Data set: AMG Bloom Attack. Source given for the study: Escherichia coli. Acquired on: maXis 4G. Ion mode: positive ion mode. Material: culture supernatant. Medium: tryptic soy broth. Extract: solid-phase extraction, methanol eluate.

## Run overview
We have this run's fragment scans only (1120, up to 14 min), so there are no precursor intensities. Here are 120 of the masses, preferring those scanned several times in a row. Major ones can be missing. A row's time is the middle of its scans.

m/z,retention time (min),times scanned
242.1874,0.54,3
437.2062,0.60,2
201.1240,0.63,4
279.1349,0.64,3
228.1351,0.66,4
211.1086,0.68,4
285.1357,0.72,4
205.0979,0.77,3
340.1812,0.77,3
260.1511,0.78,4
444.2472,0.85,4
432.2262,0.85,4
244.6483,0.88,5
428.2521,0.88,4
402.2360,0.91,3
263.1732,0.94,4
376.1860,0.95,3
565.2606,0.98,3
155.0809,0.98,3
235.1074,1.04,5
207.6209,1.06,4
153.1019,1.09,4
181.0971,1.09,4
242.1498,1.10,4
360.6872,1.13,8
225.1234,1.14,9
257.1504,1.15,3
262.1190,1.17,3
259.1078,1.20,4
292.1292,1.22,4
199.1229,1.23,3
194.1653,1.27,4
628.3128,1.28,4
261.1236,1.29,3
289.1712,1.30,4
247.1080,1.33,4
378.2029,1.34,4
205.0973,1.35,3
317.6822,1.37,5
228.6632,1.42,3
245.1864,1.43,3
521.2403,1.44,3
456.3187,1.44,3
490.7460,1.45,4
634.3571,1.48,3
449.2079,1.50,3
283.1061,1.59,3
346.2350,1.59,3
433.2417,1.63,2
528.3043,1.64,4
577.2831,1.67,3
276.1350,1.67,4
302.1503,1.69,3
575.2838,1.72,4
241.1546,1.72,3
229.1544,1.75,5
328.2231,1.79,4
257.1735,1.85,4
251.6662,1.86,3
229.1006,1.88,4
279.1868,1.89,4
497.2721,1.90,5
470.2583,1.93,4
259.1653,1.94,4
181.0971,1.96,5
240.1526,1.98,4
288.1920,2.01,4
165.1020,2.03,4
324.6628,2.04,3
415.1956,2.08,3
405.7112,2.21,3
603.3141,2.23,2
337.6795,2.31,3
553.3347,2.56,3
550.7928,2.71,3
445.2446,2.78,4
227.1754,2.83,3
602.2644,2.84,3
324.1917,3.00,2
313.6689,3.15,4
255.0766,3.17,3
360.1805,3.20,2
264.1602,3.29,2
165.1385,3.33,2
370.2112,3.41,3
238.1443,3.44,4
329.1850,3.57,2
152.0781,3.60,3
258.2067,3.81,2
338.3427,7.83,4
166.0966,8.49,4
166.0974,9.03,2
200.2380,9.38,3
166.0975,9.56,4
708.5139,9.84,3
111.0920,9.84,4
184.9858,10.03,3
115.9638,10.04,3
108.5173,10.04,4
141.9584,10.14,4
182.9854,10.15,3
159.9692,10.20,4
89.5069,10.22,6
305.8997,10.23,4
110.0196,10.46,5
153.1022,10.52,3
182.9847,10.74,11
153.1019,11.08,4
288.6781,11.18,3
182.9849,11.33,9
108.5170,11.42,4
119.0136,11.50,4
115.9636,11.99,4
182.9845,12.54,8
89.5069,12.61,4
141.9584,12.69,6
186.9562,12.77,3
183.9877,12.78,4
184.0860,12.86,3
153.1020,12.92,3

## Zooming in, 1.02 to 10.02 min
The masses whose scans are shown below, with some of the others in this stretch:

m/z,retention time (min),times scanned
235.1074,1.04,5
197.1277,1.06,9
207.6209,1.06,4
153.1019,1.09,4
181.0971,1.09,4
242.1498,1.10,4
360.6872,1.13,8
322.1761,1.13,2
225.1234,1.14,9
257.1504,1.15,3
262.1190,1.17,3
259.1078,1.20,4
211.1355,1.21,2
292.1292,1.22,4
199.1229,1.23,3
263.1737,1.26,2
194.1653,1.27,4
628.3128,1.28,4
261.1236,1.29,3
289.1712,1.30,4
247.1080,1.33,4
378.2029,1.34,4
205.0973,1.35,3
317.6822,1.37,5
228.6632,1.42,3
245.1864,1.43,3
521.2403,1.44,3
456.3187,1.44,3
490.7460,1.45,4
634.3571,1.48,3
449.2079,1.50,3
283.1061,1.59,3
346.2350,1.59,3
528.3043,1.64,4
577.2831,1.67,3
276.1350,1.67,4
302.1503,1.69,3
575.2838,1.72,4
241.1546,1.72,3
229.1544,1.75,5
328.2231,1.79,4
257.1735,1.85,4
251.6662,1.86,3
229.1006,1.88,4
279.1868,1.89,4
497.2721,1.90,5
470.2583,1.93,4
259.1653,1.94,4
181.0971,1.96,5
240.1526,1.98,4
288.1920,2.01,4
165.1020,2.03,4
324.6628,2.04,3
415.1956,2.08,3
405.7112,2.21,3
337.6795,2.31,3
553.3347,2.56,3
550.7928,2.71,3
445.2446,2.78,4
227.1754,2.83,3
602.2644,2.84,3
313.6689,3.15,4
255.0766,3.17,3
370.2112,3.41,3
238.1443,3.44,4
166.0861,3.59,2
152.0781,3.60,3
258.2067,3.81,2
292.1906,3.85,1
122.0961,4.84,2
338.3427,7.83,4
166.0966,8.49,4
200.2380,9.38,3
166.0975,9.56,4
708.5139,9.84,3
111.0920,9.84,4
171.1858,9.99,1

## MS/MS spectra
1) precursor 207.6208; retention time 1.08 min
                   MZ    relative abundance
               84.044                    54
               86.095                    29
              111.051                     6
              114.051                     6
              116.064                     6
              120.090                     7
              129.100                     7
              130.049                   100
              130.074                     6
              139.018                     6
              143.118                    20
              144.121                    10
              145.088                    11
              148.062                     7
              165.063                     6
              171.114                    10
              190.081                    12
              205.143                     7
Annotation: Not annotated.

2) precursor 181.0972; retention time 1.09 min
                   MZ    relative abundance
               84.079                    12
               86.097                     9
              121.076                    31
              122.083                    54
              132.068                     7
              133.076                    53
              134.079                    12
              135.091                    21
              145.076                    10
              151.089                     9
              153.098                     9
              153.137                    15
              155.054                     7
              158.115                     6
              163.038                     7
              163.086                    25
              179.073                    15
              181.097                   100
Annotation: Ion formula C9H13N2O2+; adduct and structure open.

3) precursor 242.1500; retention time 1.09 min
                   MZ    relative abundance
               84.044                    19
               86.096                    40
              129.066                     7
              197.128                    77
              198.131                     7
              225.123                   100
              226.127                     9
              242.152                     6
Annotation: Tentatively CC(C)CC1NC(=O)C(CCC(N)=O)NC1=O or a related isomer (C11H19N3O3, [M+H]+). Likely class: Carboxylic acids and derivatives.
Annotated peaks:
242.152 C11H20N3O3+ precursor
225.123 C11H17N2O3+ (NH3 lost)
197.128 C10H17N2O2+ (CH3NO lost)
129.066 C5H9N2O2+
86.096 C5H12N+
84.044 C4H6NO+

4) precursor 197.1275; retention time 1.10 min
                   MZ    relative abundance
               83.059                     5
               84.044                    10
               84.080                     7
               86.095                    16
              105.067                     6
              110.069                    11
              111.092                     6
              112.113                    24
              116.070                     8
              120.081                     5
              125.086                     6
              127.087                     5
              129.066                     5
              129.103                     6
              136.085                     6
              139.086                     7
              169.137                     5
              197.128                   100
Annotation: Ion formula C10H17N2O2+; adduct and structure open. This scan alone may not settle the call.

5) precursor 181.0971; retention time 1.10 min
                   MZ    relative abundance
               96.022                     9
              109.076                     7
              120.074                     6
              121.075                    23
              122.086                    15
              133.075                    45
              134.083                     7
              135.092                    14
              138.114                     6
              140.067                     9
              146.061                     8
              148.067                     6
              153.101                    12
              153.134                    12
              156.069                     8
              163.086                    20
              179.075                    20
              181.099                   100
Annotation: Losses from the precursor: H2O to 163.086, H2O + NH3 to 146.061, CH2O2 to 135.092, C2H4O2 to 121.075. By mass alone: 133.075 C8H9N2+, 109.076 C6H9N2+.

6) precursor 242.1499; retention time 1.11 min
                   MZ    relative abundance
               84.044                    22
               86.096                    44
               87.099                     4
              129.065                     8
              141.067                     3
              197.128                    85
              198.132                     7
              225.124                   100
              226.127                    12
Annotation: Tentatively CC(C)CC1NC(=O)C(CCC(N)=O)NC1=O or a related isomer (C11H19N3O3, [M+H]+).
Annotated peaks:
225.124 C11H17N2O3+ (NH3 lost)
197.128 C10H17N2O2+ (CH3NO lost)
86.096 C5H12N+
84.044 C4H6NO+

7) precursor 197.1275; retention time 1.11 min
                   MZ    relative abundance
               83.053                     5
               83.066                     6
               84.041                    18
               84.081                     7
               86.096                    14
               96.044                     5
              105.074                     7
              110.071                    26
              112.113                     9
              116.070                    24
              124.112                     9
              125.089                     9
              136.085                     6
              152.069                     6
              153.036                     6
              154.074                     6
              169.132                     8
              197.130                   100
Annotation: Ion formula C10H17N2O2+; adduct and structure open. This scan alone may not settle the call.

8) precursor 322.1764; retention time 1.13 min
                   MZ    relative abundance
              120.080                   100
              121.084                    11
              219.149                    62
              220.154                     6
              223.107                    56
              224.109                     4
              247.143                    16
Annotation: [M+H]+ of C16H23N3O4; probably Val-Phe-Gly, CC(C)C(N)C(=O)NC(Cc1ccccc1)C(=O)NCC(=O)O or a near isomer.
Annotated peaks:
247.143 C14H19N2O2+ (C2H5NO2 lost)
223.107 C11H15N2O3+ (C5H9NO lost)
219.149 C13H19N2O+
120.080 C8H10N+

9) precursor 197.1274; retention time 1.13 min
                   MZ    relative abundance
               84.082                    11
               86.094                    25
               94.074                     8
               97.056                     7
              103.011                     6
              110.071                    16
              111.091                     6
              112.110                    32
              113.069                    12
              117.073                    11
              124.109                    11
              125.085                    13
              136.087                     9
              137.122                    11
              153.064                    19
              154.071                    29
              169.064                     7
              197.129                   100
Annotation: Best ion formula, uncertain: C10H17N2O2+. This scan alone may not settle the call. Some main peaks are unassigned, so the spectrum may be mixed.

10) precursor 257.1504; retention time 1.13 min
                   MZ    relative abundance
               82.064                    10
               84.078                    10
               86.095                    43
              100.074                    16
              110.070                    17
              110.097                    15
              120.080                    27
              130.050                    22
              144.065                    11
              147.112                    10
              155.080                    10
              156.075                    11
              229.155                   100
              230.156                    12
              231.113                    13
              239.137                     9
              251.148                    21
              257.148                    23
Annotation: Likely formula C12H20N2O4 ([M+H]+, ion C12H21N2O4+). This scan alone may not settle the call.
Annotated peaks:
257.148 C12H21N2O4+ precursor
229.155 C11H21N2O3+ (CO lost)
144.065 C6H10NO3+
130.050 C5H8NO3+
120.080 C8H10N+
110.097 C7H12N+
82.064 C5H8N+

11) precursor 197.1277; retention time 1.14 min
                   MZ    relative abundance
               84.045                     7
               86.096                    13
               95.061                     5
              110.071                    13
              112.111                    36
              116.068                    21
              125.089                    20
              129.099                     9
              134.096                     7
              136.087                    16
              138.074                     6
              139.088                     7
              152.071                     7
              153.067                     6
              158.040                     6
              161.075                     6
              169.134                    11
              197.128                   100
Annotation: Best ion formula, uncertain: C10H17N2O2+. This scan alone may not settle the call.

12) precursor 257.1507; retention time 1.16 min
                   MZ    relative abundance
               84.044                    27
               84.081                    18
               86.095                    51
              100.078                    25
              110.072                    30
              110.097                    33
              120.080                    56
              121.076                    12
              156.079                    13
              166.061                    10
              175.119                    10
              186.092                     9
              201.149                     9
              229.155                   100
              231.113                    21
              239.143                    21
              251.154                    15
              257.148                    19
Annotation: Likely formula C12H20N2O4 ([M+H]+, ion C12H21N2O4+). This scan alone may not settle the call.
Annotated peaks:
257.148 C12H21N2O4+ precursor
229.155 C11H21N2O3+ (CO lost)
201.149 C11H21O3+ (CN2O lost)
186.092 C12H12NO+
121.076 C7H9N2+
120.080 C8H10N+
110.097 C7H12N+
84.081 C5H10N+
84.044 C4H6NO+

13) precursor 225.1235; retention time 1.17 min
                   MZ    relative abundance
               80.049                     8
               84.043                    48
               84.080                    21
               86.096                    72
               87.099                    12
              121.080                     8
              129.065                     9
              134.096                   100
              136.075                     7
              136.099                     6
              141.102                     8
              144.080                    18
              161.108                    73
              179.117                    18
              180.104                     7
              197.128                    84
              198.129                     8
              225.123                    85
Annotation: Appears at about the same time as scan 3, and the two masses fit one molecule, C11H19N3O3, as [M+H]+ there and [M+H-NH3]+ here. That would make the ion C11H17N2O3+.
Annotated peaks:
225.123 C11H17N2O3+ precursor
197.128 C10H17N2O2+ (CO lost)
161.108 C10H13N2+ (CH2O2 + H2O lost)
141.102 C7H13N2O+ (C4H4O2 lost)
136.075 C8H10NO+ (C3H7NO2 lost)
134.096 C9H12N+ (C2H5NO3 lost)
86.096 C5H12N+
80.049 C5H6N+

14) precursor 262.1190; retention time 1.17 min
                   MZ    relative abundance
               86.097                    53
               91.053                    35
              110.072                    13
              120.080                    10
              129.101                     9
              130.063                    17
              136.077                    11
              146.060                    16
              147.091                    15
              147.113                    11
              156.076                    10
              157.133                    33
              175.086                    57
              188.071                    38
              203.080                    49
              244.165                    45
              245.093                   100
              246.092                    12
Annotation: Tentatively Glycyl-tryptophan, NCC(=O)NC(Cc1c[nH]c2ccccc12)C(=O)O or a related isomer (C13H15N3O3, [M+H]+).
Structure candidates for C13H15N3O3 [M+H]+, most likely first:
Glycyl-tryptophan, NCC(=O)NC(Cc1c[nH]c2ccccc12)C(=O)O (25%)
Trp-gly, NC(Cc1c[nH]c2ccccc12)C(=O)NCC(=O)O (6%)
other (69%)
Annotated peaks:
245.093 C13H13N2O3+ (NH3 lost)
188.071 C11H10NO2+ (C2H6N2O lost)
175.086 C10H11N2O+ (C3H5NO2 lost)
156.076 C6H10N3O2+
146.060 C9H8NO+
120.080 C8H10N+
110.072 C5H8N3+
91.053 C7H7+
86.097 C5H12N+

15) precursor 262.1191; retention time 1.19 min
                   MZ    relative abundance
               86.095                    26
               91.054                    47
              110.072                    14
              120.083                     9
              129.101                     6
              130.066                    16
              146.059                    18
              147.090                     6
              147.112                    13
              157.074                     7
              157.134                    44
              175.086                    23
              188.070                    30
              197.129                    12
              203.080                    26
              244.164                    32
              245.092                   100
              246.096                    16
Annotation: Likely formula C13H15N3O3 ([M+H]+, ion C13H16N3O3+). This scan alone may not settle the call.
Annotated peaks:
245.092 C13H13N2O3+ (NH3 lost)
188.070 C11H10NO2+ (C2H6N2O lost)
175.086 C10H11N2O+ (C3H5NO2 lost)
110.072 C5H8N3+
91.054 C7H7+

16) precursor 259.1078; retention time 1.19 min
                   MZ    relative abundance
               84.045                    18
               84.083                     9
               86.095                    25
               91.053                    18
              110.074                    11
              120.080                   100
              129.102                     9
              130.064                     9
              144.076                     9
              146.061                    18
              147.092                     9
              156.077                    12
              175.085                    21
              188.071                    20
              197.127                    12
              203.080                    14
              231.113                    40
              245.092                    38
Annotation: Likely formula C14H14N2O3 ([M+H]+, ion C14H15N2O3+). This scan alone may not settle the call.
Annotated peaks:
245.092 C13H13N2O3+ (CH2 lost)
231.113 C13H15N2O2+ (CO lost)
188.071 C11H10NO2+ (C3H5NO lost)
147.092 C9H11N2+
120.080 C8H10N+
84.045 C4H6NO+

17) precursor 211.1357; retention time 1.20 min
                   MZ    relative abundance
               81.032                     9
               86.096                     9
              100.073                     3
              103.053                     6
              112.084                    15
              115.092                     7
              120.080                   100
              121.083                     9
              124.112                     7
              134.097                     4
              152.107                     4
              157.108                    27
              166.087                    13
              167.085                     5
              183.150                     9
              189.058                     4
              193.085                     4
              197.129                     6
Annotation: Not annotated.

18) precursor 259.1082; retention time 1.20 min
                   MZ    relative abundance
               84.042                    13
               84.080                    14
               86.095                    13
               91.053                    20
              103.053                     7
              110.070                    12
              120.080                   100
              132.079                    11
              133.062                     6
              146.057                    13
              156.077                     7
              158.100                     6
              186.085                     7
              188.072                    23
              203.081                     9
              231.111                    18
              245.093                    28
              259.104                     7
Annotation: Best ion formula, uncertain: C14H15N2O3+. This scan alone may not settle the call.

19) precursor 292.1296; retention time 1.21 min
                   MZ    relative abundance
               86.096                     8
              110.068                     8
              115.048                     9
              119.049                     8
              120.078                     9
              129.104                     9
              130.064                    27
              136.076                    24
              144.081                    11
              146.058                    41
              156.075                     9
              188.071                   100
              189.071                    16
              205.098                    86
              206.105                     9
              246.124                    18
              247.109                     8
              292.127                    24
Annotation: [M+H]+ of C14H17N3O4; probably NC(CO)C(=O)NC(Cc1c[nH]c2ccccc12)C(=O)O or a near isomer. Likely class: Carboxylic acids and derivatives.
Annotated peaks:
292.127 C14H18N3O4+ precursor
246.124 C13H16N3O2+ (CH2O2 lost)
205.098 C11H13N2O2+ (C3H5NO2 lost)
188.071 C11H10NO2+
144.081 C10H10N+
136.076 C8H10NO+
119.049 C8H7O+
86.096 C5H12N+

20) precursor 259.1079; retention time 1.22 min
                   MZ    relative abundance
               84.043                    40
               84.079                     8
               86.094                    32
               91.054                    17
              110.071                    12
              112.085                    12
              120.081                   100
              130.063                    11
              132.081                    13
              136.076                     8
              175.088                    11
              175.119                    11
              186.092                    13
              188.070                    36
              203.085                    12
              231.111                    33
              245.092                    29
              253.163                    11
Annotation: Best ion formula, uncertain: C14H15N2O3+.
Annotated peaks:
245.092 C13H13N2O3+ (CH2 lost)
188.070 C11H10NO2+ (C3H5NO lost)
186.092 C12H12NO+ (C2H3NO2 lost)
136.076 C8H10NO+
132.081 C9H10N+
120.081 C8H10N+
91.054 C7H7+

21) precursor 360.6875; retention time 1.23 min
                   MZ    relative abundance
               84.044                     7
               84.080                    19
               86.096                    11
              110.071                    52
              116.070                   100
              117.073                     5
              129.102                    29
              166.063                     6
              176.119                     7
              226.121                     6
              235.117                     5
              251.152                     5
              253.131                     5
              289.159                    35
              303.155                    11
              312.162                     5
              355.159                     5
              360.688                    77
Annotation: By mass alone: 116.070 C5H10NO2+, 110.071 C5H8N3+, 86.096 C5H12N+, 84.080 C5H10N+, 84.044 C4H6NO+. Commonly read as 110.071 (histidine immonium), 84.080 (lysine or pipecolate immonium), though other structures fit.

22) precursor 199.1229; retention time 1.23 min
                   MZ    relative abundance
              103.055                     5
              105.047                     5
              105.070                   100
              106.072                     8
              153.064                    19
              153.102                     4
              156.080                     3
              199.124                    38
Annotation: Likely formula C13H14N2 ([M+H]+, ion C13H15N2+). This scan alone may not settle the call.
Annotated peaks:
199.124 C13H15N2+ precursor
105.070 C8H9+ (C5H6N2 lost)
103.055 C8H7+ (C5H8N2 lost)

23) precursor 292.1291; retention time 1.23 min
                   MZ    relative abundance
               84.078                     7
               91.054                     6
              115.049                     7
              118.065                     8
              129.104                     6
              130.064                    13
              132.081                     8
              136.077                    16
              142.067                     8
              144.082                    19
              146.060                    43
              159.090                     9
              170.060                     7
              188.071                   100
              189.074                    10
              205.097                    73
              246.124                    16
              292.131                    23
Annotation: [M+H]+ of C14H17N3O4; probably NC(CO)C(=O)NC(Cc1c[nH]c2ccccc12)C(=O)O or a near isomer.
Annotated peaks:
292.131 C14H18N3O4+ precursor
246.124 C13H16N3O2+ (CH2O2 lost)
205.097 C11H13N2O2+ (C3H5NO2 lost)
188.071 C11H10NO2+
170.060 C11H8NO+
146.060 C9H8NO+
132.081 C9H10N+
118.065 C8H8N+
91.054 C7H7+

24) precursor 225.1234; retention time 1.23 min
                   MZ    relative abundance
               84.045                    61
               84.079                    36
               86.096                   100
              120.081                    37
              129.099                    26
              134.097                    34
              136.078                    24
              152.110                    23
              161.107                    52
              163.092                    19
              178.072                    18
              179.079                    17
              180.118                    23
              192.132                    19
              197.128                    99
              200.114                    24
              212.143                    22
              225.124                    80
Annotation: Comes out with scan 3, and the two masses fit one molecule, C11H19N3O3, as [M+H]+ there and [M+H-NH3]+ here. That would make the ion C11H17N2O3+.

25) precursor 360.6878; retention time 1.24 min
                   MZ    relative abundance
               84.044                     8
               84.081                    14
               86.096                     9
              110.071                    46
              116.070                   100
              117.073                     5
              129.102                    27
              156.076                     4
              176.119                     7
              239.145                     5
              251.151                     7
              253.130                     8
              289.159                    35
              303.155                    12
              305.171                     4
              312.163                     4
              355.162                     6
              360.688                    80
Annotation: By mass alone: 116.070 C5H10NO2+, 110.071 C5H8N3+, 86.096 C5H12N+, 84.081 C5H10N+, 84.044 C4H6NO+. Commonly read as 110.071 (histidine immonium), though other structures fit.

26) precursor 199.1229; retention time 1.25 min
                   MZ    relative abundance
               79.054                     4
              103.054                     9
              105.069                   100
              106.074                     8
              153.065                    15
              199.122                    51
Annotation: Likely formula C13H14N2 ([M+H]+, ion C13H15N2+). This scan alone may not settle the call.
Structure candidates for C13H14N2 [M+H]+, most likely first:
N-(2-ethylphenyl)-1-(1H-pyrrol-2-yl)methanimine, CCc1ccccc1N=Cc1ccc[nH]1 (11%)
1-[(3-methylphenyl)methyl]pyridin-4-imine, Cc1cccc(Cn2ccc(=N)cc2)c1 (9%)
1-[(2-methylphenyl)methyl]pyridin-4-imine, Cc1ccccc1Cn1ccc(=N)cc1 (9%)
other (71%)
Annotated peaks:
199.122 C13H15N2+ precursor
105.069 C8H9+ (C5H6N2 lost)
103.054 C8H7+ (C5H8N2 lost)

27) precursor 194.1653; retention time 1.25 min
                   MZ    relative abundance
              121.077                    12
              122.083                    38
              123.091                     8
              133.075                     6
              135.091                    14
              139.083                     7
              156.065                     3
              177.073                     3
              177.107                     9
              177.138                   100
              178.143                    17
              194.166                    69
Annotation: Likely formula C11H19N3 ([M+H]+, ion C11H20N3+).
Annotated peaks:
194.166 C11H20N3+ precursor
177.138 C11H17N2+ (NH3 lost)
135.091 C8H11N2+ (C3H9N lost)
123.091 C7H11N2+ (C4H9N lost)
122.083 C7H10N2+•
121.077 C7H9N2+ (C4H11N lost)

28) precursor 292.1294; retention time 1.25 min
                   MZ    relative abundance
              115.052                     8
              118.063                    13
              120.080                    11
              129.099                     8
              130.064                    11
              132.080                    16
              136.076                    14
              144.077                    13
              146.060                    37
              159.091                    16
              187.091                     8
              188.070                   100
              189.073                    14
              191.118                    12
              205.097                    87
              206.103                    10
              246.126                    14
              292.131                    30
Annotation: [M+H]+ of C14H17N3O4; probably NC(CO)C(=O)NC(Cc1c[nH]c2ccccc12)C(=O)O or a near isomer.
Annotated peaks:
292.131 C14H18N3O4+ precursor
205.097 C11H13N2O2+ (C3H5NO2 lost)
191.118 C11H15N2O+
188.070 C11H10NO2+
159.091 C10H11N2+
146.060 C9H8NO+
144.077 C5H10N3O2+
136.076 C8H10NO+
130.064 C9H8N+

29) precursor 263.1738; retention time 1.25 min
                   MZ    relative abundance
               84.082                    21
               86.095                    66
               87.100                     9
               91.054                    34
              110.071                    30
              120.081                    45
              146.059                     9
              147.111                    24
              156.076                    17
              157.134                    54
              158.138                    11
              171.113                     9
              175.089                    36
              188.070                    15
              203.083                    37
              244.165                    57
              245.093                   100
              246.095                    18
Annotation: By mass alone: 157.134 C8H17N2O+, 120.081 C8H10N+, 91.054 C7H7+. Commonly read as 120.081 (phenylalanine immonium), 91.054 (benzyl or tropylium), though other structures fit.

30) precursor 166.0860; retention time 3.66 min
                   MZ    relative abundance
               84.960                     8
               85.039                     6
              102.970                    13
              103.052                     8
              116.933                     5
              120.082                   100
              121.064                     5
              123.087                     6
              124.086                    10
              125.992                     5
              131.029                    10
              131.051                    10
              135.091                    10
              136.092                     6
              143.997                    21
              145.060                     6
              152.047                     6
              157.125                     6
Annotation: Likely formula C9H11NO2 ([M+H]+, ion C9H12NO2+).
Structure candidates, most likely first:
Cinnamic acid, O=C(O)C=Cc1ccccc1 as [M+NH4]+ (12%)
Phenylalanine, NC(Cc1ccccc1)C(=O)O as [M+H]+ (10%)
other (78%)
Annotated peaks:
120.082 C8H10N+ (CH2O2 lost)

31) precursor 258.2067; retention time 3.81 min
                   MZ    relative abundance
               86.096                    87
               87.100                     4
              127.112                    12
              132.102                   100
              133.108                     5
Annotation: Likely formula C14H27NO3 ([M+H]+, ion C14H28NO3+).
Structure candidates for C14H27NO3 [M+H]+, most likely first:
Leu-C8:0, CCCCCCCC(=O)NC(CC(C)C)C(=O)O (14%)
3-methyl-2-(octanoylamino)pentanoic acid, CCCCCCCC(=O)NC(C(=O)O)C(C)CC (in silico) (6%)
other (80%)
Annotated peaks:
132.102 C6H14NO2+
127.112 C8H15O+
86.096 C5H12N+

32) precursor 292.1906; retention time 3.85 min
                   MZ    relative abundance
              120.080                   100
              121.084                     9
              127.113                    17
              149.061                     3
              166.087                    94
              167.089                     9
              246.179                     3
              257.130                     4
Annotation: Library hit: Phe-C8:0; C17H25NO3; [M+H]+; CCCCCCCC(=O)NC(Cc1ccccc1)C(=O)O.
Annotated peaks:
166.087 C9H12NO2+
127.113 C8H15O+
120.080 C8H10N+ phenylalanine immonium

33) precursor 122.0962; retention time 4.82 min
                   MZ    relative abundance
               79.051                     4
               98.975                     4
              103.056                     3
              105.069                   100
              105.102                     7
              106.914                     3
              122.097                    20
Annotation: Ion formula C8H12N+; adduct and structure open.
Annotated peaks:
122.097 C8H12N+ precursor
105.069 C8H9+ (NH3 lost)

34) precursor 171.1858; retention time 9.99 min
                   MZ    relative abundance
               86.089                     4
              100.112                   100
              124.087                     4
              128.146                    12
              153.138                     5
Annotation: Likely formula C10H22N2 ([M+H]+, ion C10H23N2+).
Annotated peaks:
100.112 C6H14N+ (C4H9N lost)

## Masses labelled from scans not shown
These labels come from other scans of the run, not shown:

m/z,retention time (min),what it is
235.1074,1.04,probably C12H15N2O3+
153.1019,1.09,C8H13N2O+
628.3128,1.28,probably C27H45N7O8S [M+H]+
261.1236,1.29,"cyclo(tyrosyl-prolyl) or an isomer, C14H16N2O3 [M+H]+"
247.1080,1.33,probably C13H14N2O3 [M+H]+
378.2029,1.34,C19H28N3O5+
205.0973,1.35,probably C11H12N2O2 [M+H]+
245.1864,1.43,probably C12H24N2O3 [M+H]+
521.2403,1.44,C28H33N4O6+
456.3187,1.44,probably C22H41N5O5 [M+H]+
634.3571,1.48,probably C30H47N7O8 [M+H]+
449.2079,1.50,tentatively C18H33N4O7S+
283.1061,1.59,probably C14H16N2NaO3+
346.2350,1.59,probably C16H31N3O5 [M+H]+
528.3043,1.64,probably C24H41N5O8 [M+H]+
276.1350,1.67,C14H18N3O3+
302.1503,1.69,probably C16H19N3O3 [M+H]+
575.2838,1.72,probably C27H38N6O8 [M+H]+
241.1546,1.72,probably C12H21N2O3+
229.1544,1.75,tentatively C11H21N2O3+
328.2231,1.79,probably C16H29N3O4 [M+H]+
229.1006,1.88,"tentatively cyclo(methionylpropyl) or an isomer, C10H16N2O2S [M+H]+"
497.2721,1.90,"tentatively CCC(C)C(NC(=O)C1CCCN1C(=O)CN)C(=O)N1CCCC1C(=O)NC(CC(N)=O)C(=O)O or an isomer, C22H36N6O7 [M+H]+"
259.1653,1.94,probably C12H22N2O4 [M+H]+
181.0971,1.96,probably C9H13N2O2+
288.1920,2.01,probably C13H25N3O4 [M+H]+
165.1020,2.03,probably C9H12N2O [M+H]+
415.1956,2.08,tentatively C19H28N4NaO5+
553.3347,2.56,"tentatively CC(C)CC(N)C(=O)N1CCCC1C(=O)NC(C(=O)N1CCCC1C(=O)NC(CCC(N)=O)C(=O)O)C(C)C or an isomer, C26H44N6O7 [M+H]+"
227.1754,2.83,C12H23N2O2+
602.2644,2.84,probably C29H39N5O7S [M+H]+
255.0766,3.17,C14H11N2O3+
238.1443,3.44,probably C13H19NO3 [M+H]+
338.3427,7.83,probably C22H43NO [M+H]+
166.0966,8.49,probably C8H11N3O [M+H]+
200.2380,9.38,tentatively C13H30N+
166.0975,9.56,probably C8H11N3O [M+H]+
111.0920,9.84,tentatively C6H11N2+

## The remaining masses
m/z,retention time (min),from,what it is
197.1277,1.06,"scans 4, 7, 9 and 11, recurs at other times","probably C10H17N2O2+ (perhaps background, or a peak's tail)"
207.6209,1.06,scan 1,unknown
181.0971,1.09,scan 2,probably C9H13N2O2+
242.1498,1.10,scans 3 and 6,"tentatively CC(C)CC1NC(=O)C(CCC(N)=O)NC1=O or an isomer, C11H19N3O3 [M+H]+"
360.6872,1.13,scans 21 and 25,unknown
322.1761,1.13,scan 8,"likely Val-Phe-Gly or an isomer, C16H23N3O4 [M+H]+"
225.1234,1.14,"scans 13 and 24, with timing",probably [M+H-NH3]+ of the molecule that gives 242.1498 (tentatively CC(C)CC1NC(=O)C(CCC(N)=O)NC1=O or an isomer)
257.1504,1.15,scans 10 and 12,probably C12H20N2O4 [M+H]+
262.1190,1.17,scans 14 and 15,"tentatively Glycyl-tryptophan or an isomer, C13H15N3O3 [M+H]+"
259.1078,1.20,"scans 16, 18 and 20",probably C14H14N2O3 [M+H]+
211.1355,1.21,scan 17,unknown
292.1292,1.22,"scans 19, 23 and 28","likely NC(CO)C(=O)NC(Cc1c[nH]c2ccccc12)C(=O)O or an isomer, C14H17N3O4 [M+H]+"
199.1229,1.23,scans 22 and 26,probably C13H14N2 [M+H]+
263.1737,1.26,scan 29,unknown
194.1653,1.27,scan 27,probably C11H19N3 [M+H]+
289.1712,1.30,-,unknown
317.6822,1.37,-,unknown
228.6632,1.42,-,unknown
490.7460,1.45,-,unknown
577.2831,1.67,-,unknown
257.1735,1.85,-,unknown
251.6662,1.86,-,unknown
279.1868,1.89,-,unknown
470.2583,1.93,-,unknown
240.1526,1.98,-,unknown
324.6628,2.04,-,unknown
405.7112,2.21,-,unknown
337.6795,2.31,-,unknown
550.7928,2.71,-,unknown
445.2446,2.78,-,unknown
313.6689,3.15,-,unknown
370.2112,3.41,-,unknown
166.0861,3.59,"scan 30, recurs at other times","probably C9H11NO2 [M+H]+ (perhaps background, or a peak's tail)"
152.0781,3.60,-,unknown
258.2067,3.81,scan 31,probably C14H27NO3 [M+H]+
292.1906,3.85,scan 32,"putatively Phe-C8:0, C17H25NO3 [M+H]+"
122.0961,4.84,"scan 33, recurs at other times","C8H12N+ (perhaps background, or a peak's tail)"
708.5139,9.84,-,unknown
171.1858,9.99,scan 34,probably C10H22N2 [M+H]+

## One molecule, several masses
- At 1.10 min, 2 masses probably come from one molecule, tentatively CC(C)CC1NC(=O)C(CCC(N)=O)NC1=O or an isomer (C11H19N3O3): 242.1498 [M+H]+ and 225.1234 [M+H-NH3]+.